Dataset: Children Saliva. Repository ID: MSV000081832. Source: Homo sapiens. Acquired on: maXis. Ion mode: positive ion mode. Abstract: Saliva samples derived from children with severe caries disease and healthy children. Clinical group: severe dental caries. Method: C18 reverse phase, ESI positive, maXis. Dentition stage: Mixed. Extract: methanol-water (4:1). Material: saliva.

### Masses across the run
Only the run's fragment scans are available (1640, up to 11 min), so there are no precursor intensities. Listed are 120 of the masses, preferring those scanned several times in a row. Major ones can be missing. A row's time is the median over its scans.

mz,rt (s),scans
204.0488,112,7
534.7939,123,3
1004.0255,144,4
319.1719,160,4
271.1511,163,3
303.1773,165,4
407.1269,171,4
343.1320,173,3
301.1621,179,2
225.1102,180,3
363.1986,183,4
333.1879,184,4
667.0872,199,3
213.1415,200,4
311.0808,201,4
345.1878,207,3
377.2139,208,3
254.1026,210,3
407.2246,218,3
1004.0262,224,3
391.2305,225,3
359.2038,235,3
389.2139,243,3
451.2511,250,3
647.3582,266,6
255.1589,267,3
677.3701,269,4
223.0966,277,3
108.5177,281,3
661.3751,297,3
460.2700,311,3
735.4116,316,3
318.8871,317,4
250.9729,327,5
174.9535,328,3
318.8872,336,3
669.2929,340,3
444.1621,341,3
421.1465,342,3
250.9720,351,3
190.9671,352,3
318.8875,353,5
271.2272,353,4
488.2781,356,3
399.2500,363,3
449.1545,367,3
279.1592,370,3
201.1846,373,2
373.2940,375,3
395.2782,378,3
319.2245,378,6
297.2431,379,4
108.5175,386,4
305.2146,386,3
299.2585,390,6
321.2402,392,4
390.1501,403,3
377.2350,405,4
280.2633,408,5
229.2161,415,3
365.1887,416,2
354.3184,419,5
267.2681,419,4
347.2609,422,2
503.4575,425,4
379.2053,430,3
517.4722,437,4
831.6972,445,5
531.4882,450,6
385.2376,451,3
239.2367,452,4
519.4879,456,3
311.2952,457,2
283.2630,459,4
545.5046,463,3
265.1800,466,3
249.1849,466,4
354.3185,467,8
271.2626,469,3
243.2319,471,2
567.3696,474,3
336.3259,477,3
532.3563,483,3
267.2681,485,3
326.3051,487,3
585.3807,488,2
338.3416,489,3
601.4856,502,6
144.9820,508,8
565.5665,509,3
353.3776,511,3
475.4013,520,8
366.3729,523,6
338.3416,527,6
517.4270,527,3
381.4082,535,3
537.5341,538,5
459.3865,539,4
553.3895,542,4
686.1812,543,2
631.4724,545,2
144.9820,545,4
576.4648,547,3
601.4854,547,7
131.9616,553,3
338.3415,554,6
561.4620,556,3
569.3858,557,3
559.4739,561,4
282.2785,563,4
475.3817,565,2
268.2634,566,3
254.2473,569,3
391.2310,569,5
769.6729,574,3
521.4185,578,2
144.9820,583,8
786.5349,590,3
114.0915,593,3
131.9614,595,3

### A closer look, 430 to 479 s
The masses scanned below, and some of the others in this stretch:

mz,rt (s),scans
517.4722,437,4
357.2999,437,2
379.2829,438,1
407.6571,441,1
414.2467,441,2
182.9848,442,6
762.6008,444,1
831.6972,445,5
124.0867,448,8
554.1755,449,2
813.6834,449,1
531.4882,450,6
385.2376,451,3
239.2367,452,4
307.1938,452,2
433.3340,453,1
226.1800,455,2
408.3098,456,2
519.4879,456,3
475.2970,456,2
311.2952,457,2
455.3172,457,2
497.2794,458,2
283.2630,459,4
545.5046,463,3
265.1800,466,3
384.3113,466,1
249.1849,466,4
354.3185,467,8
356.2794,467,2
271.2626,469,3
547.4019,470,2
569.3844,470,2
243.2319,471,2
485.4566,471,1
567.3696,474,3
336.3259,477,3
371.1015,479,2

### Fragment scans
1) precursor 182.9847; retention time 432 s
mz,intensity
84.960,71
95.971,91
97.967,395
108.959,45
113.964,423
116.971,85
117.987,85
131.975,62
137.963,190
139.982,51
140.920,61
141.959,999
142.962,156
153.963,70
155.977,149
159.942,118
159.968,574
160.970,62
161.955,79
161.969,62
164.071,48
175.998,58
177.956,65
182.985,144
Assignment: Reads as inorganic or metal-containing ion. (p = 0.80)

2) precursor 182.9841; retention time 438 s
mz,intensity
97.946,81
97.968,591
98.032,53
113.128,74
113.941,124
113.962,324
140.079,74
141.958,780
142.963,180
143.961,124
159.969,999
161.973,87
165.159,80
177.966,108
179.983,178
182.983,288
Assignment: Reads as inorganic or metal-containing ion. (p = 0.80)

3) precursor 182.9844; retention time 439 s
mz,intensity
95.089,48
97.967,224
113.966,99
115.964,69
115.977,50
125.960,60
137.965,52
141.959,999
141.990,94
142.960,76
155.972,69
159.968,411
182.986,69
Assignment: Reads as inorganic or metal-containing ion. (p = 0.80)

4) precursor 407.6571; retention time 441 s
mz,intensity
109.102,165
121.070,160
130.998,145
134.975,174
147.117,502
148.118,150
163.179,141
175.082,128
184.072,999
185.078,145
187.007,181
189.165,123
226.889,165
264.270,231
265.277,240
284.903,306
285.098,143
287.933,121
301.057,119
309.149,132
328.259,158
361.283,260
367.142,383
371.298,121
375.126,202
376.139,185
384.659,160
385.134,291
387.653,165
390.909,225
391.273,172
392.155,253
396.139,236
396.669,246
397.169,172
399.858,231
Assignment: Low-mass fragments fit 147.117 C11H15+, 109.102 C8H13+.

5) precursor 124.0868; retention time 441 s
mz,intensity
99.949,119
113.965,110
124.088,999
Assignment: Tentative composition C6H10N3+. This scan alone may not settle the call.

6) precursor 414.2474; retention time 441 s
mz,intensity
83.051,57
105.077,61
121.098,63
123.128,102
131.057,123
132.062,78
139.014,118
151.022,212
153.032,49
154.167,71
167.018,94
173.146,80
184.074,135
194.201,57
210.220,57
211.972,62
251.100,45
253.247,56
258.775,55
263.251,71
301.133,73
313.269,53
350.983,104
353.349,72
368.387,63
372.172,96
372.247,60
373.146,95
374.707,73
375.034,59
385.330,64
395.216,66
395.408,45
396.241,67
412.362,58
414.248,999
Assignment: Low-mass fragments fit 139.014 C5H3N2O3+.

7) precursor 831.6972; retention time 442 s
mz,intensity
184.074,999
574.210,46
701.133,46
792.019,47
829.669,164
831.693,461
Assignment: Probably SM 42:1;O3, C47H95N2O7P, as [M+H]+. (p = 0.74).
Peaks:
- 831.693 C47H96N2O7P+ (precursor)
- 184.074 C5H15NO4P+

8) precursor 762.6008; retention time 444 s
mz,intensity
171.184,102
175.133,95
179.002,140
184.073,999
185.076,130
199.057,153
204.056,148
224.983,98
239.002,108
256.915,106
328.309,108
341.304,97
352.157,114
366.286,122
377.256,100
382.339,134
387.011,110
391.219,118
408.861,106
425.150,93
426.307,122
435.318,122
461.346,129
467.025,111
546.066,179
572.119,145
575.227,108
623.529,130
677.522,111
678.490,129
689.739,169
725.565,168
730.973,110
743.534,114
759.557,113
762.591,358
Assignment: phosphatidylcholine; PC 34:0; C42H84NO8P; [M+H]+.
Peaks:
- 762.591 C42H85NO8P+ (precursor)
- 677.522 C41H74O5P+
- 623.529 C41H69NO3+•
- 377.256 C22H35NO4+•
- 341.304 C21H41O3+
- 184.073 C5H15NO4P+
- 175.133 C9H19O3+

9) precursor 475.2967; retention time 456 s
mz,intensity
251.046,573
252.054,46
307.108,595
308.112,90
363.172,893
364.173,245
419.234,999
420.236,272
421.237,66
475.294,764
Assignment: C28H44O4P+; most likely C28H43O4P as [M+H]+. No structure assigned. (p = 0.96).
Candidates for C28H43O4P [M+H]+, with the chance of each:
- 0.48 bis(2,4-ditert-butylphenyl) hydrogen phosphate, CC(C)(C)c1ccc(OP(=O)(O)Oc2ccc(C(C)(C)C)cc2C(C)(C)C)c(C(C)(C)C)c1
- 0.52 not listed
Peaks:
- 475.294 C28H44O4P+ (precursor)
- 419.234 C24H36O4P+ loss of C4H8
- 363.172 C20H28O4P+
- 307.108 C16H20O4P+
- 251.046 C12H12O4P+

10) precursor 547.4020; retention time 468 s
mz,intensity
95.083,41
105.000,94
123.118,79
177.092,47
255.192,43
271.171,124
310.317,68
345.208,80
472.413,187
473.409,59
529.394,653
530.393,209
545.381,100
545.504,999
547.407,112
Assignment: The ion is C30H59O6S+. This scan alone may not settle the call.

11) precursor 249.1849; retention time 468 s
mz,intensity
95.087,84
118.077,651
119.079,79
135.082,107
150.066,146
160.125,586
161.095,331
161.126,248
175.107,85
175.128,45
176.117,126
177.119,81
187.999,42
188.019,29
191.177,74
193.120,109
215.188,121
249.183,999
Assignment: Formula candidates: C16H25O2+ 0.31.

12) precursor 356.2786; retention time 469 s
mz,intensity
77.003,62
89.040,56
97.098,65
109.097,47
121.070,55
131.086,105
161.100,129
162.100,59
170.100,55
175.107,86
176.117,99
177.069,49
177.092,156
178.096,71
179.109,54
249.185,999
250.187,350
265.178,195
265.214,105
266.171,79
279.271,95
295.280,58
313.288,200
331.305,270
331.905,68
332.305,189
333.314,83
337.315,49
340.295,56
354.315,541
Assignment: Tentative composition C20H38NO4+. This scan alone may not settle the call. Much of the strong signal is not assigned to this ion.

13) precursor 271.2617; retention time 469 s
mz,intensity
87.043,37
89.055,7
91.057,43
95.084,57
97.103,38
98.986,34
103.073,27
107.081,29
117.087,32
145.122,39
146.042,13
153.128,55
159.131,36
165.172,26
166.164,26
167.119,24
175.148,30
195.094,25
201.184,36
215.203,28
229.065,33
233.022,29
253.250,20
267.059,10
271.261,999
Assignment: Tentative composition C17H35O2+. This scan alone may not settle the call.

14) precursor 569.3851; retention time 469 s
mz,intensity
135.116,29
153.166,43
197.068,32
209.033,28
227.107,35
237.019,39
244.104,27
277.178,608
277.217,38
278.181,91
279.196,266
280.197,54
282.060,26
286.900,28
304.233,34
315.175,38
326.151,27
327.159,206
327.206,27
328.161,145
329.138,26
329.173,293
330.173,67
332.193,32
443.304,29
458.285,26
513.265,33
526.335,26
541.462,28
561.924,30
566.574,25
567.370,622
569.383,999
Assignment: Tentative composition C35H53O6+. This scan alone may not settle the call.

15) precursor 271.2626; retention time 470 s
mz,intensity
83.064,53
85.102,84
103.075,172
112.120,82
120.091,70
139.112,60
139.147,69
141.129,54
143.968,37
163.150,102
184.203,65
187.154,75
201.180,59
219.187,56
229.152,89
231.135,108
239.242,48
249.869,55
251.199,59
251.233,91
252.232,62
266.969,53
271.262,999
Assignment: The ion is C17H35O2+. This scan alone may not settle the call.

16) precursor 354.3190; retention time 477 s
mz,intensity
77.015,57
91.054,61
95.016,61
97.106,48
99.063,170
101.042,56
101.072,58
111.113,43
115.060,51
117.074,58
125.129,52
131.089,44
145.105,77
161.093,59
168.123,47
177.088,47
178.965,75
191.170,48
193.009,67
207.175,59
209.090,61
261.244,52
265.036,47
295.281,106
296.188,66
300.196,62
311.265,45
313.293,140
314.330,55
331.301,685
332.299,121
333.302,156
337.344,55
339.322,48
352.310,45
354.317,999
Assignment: Low-mass fragments fit 101.072 C4H9N2O+, 91.054 C7H7+.

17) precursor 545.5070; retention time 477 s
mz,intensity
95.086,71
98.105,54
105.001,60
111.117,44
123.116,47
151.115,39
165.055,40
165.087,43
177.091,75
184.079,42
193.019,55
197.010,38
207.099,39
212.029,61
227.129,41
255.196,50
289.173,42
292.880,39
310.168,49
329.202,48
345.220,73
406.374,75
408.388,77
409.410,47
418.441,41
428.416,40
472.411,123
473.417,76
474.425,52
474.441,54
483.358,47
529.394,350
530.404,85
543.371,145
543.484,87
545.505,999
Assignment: Low-mass fragments fit 123.116 C9H15+, 111.117 C8H15+, 95.086 C7H11+.

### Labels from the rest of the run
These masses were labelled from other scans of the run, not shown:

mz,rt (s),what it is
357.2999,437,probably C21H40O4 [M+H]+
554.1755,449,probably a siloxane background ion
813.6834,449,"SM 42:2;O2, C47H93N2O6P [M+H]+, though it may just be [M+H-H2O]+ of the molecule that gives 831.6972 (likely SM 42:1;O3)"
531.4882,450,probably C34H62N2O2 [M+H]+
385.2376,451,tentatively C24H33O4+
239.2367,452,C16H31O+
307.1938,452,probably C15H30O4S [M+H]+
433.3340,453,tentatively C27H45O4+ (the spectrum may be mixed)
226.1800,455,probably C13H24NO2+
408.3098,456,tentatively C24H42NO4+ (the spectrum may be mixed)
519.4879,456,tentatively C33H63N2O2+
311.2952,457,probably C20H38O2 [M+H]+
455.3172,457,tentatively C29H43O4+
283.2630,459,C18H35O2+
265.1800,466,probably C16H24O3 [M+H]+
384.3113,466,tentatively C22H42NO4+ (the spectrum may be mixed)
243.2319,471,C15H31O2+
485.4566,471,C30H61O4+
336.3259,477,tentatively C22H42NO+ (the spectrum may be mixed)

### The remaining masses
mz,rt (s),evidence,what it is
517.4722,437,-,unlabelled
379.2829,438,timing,probably [M+Na]+ of the molecule that gives 357.2999 (C21H40O4)
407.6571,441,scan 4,unlabelled
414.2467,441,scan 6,unlabelled
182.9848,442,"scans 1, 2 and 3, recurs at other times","probably an inorganic or metal-containing ion (perhaps background, or a peak's tail)"
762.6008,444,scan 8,"PC 34:0, C42H84NO8P [M+H]+"
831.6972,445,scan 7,"likely SM 42:1;O3, C47H95N2O7P [M+H]+"
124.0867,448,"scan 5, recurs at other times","tentatively C6H10N3+ (perhaps background, or a peak's tail)"
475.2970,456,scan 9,probably C28H43O4P [M+H]+
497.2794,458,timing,probably [M+Na]+ of the molecule that gives 475.2970 (C28H43O4P)
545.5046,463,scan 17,unlabelled
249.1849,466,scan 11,unlabelled
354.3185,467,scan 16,unlabelled
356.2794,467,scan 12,tentatively C20H38NO4+ (the spectrum may be mixed)
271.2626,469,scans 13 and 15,tentatively C17H35O2+
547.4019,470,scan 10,probably C30H59O6S+
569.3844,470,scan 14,tentatively C35H53O6+
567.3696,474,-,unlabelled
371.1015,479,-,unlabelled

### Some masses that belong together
- At 437 s, 2 masses probably come from one molecule, C21H40O4: 357.2999 [M+H]+ and 379.2829 [M+Na]+.
- At 456 s, 2 masses probably come from one molecule, C28H43O4P: 475.2970 [M+H]+ and 497.2794 [M+Na]+.